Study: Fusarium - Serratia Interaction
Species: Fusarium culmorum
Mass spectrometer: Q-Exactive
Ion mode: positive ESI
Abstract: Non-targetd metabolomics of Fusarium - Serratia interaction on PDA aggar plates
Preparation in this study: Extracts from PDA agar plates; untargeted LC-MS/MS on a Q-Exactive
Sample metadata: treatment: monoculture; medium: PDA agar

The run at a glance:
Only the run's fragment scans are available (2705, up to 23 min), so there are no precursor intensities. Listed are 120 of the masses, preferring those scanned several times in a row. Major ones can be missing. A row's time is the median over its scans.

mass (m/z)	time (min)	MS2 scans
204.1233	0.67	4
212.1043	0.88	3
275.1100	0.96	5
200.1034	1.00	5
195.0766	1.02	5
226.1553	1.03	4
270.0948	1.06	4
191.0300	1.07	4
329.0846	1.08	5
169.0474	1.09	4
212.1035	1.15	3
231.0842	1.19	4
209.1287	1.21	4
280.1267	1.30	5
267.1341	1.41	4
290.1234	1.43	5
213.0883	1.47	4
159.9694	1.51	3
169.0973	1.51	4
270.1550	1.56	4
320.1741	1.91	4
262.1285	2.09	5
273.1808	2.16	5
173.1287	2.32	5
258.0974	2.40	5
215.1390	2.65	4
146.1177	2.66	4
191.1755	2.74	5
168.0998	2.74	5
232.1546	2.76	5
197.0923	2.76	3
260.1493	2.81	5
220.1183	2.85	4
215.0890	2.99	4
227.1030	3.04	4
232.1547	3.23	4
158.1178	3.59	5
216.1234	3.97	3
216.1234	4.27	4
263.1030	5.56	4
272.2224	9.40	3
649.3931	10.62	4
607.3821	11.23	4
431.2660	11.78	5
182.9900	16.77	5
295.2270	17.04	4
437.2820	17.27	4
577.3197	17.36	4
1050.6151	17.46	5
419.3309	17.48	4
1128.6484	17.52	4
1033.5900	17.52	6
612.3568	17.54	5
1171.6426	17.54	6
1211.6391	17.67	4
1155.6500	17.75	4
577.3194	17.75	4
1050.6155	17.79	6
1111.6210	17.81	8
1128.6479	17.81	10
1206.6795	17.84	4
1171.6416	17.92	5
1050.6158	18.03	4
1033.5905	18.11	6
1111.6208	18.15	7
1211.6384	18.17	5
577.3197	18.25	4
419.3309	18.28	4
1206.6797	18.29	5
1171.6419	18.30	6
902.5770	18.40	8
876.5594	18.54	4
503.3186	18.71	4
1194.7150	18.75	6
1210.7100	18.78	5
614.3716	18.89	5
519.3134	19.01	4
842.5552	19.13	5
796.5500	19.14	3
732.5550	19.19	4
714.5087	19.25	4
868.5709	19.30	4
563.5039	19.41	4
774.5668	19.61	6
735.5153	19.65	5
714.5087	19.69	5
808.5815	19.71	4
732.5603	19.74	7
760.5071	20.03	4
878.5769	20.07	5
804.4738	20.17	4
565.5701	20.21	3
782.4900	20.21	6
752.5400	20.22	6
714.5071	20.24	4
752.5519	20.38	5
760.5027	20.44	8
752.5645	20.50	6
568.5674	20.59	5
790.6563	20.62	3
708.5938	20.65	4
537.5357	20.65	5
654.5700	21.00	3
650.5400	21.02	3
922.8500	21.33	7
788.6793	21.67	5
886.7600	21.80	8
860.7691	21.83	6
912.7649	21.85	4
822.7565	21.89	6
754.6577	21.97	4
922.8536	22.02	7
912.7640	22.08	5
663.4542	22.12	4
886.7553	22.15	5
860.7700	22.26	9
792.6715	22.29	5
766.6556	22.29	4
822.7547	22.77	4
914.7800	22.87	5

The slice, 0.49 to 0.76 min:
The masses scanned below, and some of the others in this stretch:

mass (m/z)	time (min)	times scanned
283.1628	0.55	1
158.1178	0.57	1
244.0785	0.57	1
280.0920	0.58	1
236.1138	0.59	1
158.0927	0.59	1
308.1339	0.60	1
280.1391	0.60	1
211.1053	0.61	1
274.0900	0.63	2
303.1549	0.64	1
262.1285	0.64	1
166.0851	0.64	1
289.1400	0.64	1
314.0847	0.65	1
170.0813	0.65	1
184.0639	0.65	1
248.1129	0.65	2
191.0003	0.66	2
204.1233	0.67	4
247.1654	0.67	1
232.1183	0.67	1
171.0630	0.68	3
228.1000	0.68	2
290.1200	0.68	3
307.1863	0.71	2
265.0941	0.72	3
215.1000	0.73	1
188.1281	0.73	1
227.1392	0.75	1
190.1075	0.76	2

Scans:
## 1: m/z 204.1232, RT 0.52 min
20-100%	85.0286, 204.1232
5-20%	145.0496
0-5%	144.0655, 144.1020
The ion is C9H18NO4+. Likely class: Carboxylic acids and derivatives.
Peak formulas, by exact mass:
  204.1232: precursor
  145.0496: C6H9O4+ (C3H9N lost)
  144.1020: C7H14NO2+ (C2H4O2 lost)
  85.0286: C4H5O2+

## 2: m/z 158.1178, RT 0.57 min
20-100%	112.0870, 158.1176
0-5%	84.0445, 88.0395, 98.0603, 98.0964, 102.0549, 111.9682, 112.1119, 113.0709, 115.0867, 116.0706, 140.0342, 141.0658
Best ion formula, uncertain: C8H16NO2+.

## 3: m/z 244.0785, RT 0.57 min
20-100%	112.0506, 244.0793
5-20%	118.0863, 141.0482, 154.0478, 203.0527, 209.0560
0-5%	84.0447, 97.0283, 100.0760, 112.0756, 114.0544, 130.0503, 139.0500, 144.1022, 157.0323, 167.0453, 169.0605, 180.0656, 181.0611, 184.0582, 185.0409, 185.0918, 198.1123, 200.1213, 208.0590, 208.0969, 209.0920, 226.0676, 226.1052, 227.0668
Mass differences fit H2O to 226.0676. Fragments with one fitting formula: 169.0605 C7H9N2O3+, 144.1022 C7H14NO2+, 139.0500 C6H7N2O2+, 118.0863 C5H12NO2+. Formula: undetermined. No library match.

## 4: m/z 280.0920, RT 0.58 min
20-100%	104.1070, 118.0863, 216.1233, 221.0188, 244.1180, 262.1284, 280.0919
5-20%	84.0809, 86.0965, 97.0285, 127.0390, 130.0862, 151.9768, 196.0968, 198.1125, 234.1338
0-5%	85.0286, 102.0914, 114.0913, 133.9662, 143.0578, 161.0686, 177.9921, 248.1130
Best structure, with high confidence: Glycero-3-phosphocholine, C[N+](C)(C)CCOP(=O)([O-])OCC(O)CO (C8H20NO6P, [M+Na]+).

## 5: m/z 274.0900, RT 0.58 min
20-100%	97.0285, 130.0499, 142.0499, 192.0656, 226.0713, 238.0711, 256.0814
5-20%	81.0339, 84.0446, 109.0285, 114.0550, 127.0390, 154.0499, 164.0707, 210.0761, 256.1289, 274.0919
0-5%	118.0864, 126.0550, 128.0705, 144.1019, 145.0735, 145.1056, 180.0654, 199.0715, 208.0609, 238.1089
Best ion formula, uncertain: C11H16NO7+.
Peak formulas, by exact mass:
  274.0919: precursor
  256.0814: C11H14NO6+ (H2O lost)
  238.0711: C11H12NO5+ (2 H2O lost)
  226.0713: C10H12NO5+ (CH4O2 lost)
  210.0761: C10H12NO4+ (CH2O2 + H2O lost)
  192.0656: C10H10NO3+
  180.0654: C9H10NO3+ (C2H6O4 lost)
  164.0707: C9H10NO2+
  154.0499: C7H8NO3+
  142.0499: C6H8NO3+
  130.0499: C5H8NO3+
  127.0390: C6H7O3+
  118.0864: C5H12NO2+
  114.0550: C5H8NO2+
  109.0285: C6H5O2+
  97.0285: C5H5O2+
  84.0446: C4H6NO+
  81.0339: C5H5O+

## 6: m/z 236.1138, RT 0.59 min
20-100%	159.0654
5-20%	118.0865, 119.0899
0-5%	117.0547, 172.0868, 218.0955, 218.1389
Tentatively triacetin, CC(=O)OCC(COC(C)=O)OC(C)=O (C9H14O6, [M+NH4]+).
Peak formulas, by exact mass:
  159.0654: C7H11O4+ (C2H7NO2 lost)
  117.0547: C5H9O3+
Candidates for C9H14O6 [M+NH4]+, with the chance of each:
  53% triacetin, CC(=O)OCC(COC(C)=O)OC(C)=O
  4% [2-acetyloxy-2-(2-oxopropoxy)ethyl] acetate, CC(=O)COC(COC(C)=O)OC(C)=O
  4% 1,1-diacetyloxypropan-2-yl acetate, CC(=O)OC(C)C(OC(C)=O)OC(C)=O
  39% none of these

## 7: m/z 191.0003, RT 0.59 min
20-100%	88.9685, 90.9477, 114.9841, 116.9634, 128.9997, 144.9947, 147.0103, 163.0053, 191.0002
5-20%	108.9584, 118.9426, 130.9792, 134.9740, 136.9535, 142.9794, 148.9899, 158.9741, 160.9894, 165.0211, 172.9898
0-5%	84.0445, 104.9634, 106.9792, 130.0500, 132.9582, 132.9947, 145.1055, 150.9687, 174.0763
Reads as iron adduct ion (FeC5H11O4+).

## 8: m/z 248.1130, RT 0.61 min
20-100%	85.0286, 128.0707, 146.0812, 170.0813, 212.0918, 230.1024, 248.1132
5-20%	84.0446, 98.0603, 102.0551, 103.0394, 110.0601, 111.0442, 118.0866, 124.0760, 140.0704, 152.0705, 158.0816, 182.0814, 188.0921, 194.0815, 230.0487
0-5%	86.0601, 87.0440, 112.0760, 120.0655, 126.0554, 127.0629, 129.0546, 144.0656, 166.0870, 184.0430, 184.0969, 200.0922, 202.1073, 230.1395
The ion is C10H18NO6+.
Peak formulas, by exact mass:
  248.1132: precursor
  230.1024: C10H16NO5+ (H2O lost)
  212.0918: C10H14NO4+ (2 H2O lost)
  202.1073: C9H16NO4+ (CH2O2 lost)
  200.0922: C9H14NO4+ (CH4O2 lost)
  194.0815: C10H12NO3+ (3 H2O lost)
  188.0921: C8H14NO4+ (C2H4O2 lost)
  184.0969: C9H14NO3+ (CH2O2 + H2O lost)
  182.0814: C9H12NO3+
  170.0813: C8H12NO3+ (C2H6O3 lost)
  166.0870: C9H12NO2+
  158.0816: C7H12NO3+ (C3H6O3 lost)
  152.0705: C8H10NO2+
  146.0812: C6H12NO3+
  144.0656: C6H10NO3+
  140.0704: C7H10NO2+
  129.0546: C6H9O3+
  128.0707: C6H10NO2+
  126.0554: C6H8NO2+
  124.0760: C7H10NO+
  120.0655: C4H10NO3+
  118.0866: C5H12NO2+
  112.0760: C6H10NO+
  111.0442: C6H7O2+
  110.0601: C6H8NO+
  103.0394: C4H7O3+
  102.0551: C4H8NO2+
  98.0603: C5H8NO+
  87.0440: C4H7O2+
  86.0601: C4H8NO+
  85.0286: C4H5O2+
  84.0446: C4H6NO+

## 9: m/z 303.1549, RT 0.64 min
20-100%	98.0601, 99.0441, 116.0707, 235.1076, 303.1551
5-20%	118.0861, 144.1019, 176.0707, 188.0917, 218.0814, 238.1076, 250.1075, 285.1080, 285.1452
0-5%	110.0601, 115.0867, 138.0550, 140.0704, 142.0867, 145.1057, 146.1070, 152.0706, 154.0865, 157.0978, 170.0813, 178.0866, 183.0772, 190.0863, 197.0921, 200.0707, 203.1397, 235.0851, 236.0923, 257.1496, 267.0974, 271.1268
Tentatively Mycosporine glutaminol, COC1=C(NC(CO)CCC(N)=O)CC(O)(CO)CC1=O (C13H22N2O6, [M+H]+). Likely class: Carboxylic acids and derivatives.
Peak formulas, by exact mass:
  303.1551: precursor
  285.1452: C13H21N2O5+ (H2O lost)
  257.1496: C12H21N2O4+ (CH2O2 lost)
  250.1075: C13H16NO4+ (2 H2O + NH3 lost)
  238.1076: C12H16NO4+
  235.1076: C12H15N2O3+
  218.0814: C12H12NO3+
  203.1397: C9H19N2O3+
  197.0921: C9H13N2O3+
  190.0863: C11H12NO2+
  188.0917: C8H14NO4+
  183.0772: C8H11N2O3+
  178.0866: C10H12NO2+
  176.0707: C10H10NO2+
  170.0813: C8H12NO3+
  152.0706: C8H10NO2+
  144.1019: C7H14NO2+
  142.0867: C7H12NO2+
  140.0704: C7H10NO2+
  138.0550: C7H8NO2+
  118.0861: C5H12NO2+
  116.0707: C5H10NO2+
  115.0867: C5H11N2O+
  99.0441: C5H7O2+
  98.0601: C5H8NO+
Candidates for C13H22N2O6 [M+H]+, with the chance of each:
  61% Mycosporine glutaminol, COC1=C(NC(CO)CCC(N)=O)CC(O)(CO)CC1=O
  7% Mycosporine-ornithine, COC1=C(NCCCC(N)C(=O)O)CC(O)(CO)CC1=O
  32% none of these

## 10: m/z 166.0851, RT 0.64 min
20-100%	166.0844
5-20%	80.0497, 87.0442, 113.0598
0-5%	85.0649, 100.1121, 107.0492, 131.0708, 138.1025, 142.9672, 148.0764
Fragments with one fitting formula: 113.0598 C6H9O2+, 107.0492 C7H7O+, 100.1121 C6H14N+, 87.0442 C4H7O2+, 85.0649 C5H9O+, 80.0497 C5H6N+. Formula: undetermined. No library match.

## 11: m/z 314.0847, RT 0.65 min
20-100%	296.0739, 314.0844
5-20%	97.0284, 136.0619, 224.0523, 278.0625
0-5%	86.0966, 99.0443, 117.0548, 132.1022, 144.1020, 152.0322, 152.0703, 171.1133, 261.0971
[M+Na]+ of C11H17NO8; a weak lead is N-Fructosyl pyroglutamate, O=C(O)C1CCC(=O)N1CC1(O)OC(CO)C(O)C1O or something close to it.
Peak formulas, by exact mass:
  314.0844: precursor
  296.0739: C11H15NNaO7+ (H2O lost)
  224.0523: C8H11NNaO5+ (C3H6O3 lost)
  144.1020: C7H14NO2+
  97.0284: C5H5O2+
  86.0966: C5H12N+
Candidates for C11H17NO8 [M+Na]+, with the chance of each:
  17% N-Fructosyl pyroglutamate, O=C(O)C1CCC(=O)N1CC1(O)OC(CO)C(O)C1O
  9% O=C(O)C1CCC(=O)N1CC1(O)OCC(O)C(O)C1O
  74% none of these

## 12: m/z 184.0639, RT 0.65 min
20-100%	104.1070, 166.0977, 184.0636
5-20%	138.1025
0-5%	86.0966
[M+H]+ of C5H13NO4S, probably choline sulfate, C[N+](C)(C)CCOS(=O)(=O)[O-]. Likely class: Organic sulfuric acids and derivatives. Another ion of the same compound would help confirm this.
Peak formulas, by exact mass:
  184.0636: precursor
  104.1070: C5H14NO+ choline
  86.0966: C5H12N+ (H2O4S lost)

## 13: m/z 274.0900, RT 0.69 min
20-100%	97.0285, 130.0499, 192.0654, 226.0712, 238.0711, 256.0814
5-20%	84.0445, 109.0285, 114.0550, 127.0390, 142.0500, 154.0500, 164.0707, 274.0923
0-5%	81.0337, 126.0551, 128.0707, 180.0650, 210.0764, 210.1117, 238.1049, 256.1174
Best ion formula, uncertain: C11H16NO7+.
Peak formulas, by exact mass:
  274.0923: precursor
  256.0814: C11H14NO6+ (H2O lost)
  238.0711: C11H12NO5+ (2 H2O lost)
  226.0712: C10H12NO5+ (CH4O2 lost)
  210.0764: C10H12NO4+ (CH2O2 + H2O lost)
  192.0654: C10H10NO3+
  164.0707: C9H10NO2+
  154.0500: C7H8NO3+
  142.0500: C6H8NO3+
  130.0499: C5H8NO3+
  127.0390: C6H7O3+
  114.0550: C5H8NO2+
  109.0285: C6H5O2+
  97.0285: C5H5O2+
  84.0445: C4H6NO+

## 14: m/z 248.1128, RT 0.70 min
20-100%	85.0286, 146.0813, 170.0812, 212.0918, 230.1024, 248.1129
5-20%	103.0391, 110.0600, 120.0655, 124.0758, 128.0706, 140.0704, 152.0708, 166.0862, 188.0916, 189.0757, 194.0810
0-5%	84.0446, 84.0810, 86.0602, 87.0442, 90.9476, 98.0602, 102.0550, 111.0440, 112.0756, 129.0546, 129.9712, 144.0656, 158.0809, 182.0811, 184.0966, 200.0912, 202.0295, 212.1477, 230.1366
acylcarnitine; CAR 3:1;O2; C10H17NO6; [M+H]+.
Peak formulas, by exact mass:
  248.1129: precursor
  230.1024: C10H16NO5+ (H2O lost)
  212.0918: C10H14NO4+ (2 H2O lost)
  200.0912: C9H14NO4+ (CH4O2 lost)
  194.0810: C10H12NO3+ (3 H2O lost)
  189.0757: C8H13O5+ (C2H5NO lost)
  188.0916: C8H14NO4+ (C2H4O2 lost)
  184.0966: C9H14NO3+ (CH2O2 + H2O lost)
  170.0812: C8H12NO3+ (C2H6O3 lost)
  166.0862: C9H12NO2+
  158.0809: C7H12NO3+ (C3H6O3 lost)
  152.0708: C8H10NO2+
  146.0813: C6H12NO3+
  144.0656: C6H10NO3+
  140.0704: C7H10NO2+
  129.0546: C6H9O3+
  128.0706: C6H10NO2+
  124.0758: C7H10NO+
  120.0655: C4H10NO3+
  112.0756: C6H10NO+
  111.0440: C6H7O2+
  110.0600: C6H8NO+
  103.0391: C4H7O3+
  102.0550: C4H8NO2+
  98.0602: C5H8NO+
  87.0442: C4H7O2+
  86.0602: C4H8NO+
  85.0286: C4H5O2+
  84.0810: C5H10N+
  84.0446: C4H6NO+

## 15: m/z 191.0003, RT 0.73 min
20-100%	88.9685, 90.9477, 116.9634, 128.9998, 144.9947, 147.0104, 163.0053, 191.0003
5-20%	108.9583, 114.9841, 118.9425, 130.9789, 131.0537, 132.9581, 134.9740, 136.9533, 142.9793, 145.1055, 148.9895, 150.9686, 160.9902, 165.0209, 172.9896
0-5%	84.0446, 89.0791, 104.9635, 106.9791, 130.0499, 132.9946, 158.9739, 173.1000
Reads as iron adduct ion (FeC5H11O4+).

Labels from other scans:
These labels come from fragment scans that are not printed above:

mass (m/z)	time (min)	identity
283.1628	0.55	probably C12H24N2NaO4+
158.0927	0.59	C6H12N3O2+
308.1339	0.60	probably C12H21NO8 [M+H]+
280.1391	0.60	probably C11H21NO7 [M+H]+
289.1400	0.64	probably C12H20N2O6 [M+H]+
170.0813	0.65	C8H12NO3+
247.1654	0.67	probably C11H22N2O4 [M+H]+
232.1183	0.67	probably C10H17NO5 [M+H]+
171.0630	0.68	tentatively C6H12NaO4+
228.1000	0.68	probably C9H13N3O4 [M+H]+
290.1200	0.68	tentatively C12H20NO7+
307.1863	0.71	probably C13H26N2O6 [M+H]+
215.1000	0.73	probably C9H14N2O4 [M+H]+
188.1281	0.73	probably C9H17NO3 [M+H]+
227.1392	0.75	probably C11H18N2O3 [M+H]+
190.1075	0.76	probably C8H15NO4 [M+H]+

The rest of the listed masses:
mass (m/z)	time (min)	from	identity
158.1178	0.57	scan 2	tentatively C8H16NO2+
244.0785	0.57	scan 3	no label
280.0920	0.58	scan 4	likely Glycero-3-phosphocholine, C8H20NO6P [M+Na]+
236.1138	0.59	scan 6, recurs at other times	tentatively triacetin, C9H14O6 [M+NH4]+ (perhaps background, or a peak's tail)
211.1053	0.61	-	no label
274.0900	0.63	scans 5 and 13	tentatively C11H16NO7+
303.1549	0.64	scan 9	tentatively Mycosporine glutaminol, C13H22N2O6 [M+H]+
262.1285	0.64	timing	probably [M+H-H2O]+ of the molecule that gives 280.1391 (C11H21NO7)
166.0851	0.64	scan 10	no label
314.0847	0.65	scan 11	tentatively N-Fructosyl pyroglutamate or an isomer, C11H17NO8 [M+Na]+
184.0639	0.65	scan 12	likely choline sulfate, C5H13NO4S [M+H]+
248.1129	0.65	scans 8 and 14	CAR 3:1;O2, C10H17NO6 [M+H]+
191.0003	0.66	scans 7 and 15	probably an iron adduct ion
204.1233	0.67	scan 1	C9H18NO4+
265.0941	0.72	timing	probably [M+K]+ of the molecule that gives 227.1392 (C11H18N2O3)

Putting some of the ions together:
- At 0.60 min, 2 masses probably come from one molecule, C11H21NO7: 280.1391 [M+H]+ and 262.1285 [M+H-H2O]+.
- At 0.75 min, 2 masses probably come from one molecule, C11H18N2O3: 227.1392 [M+H]+ and 265.0941 [M+K]+.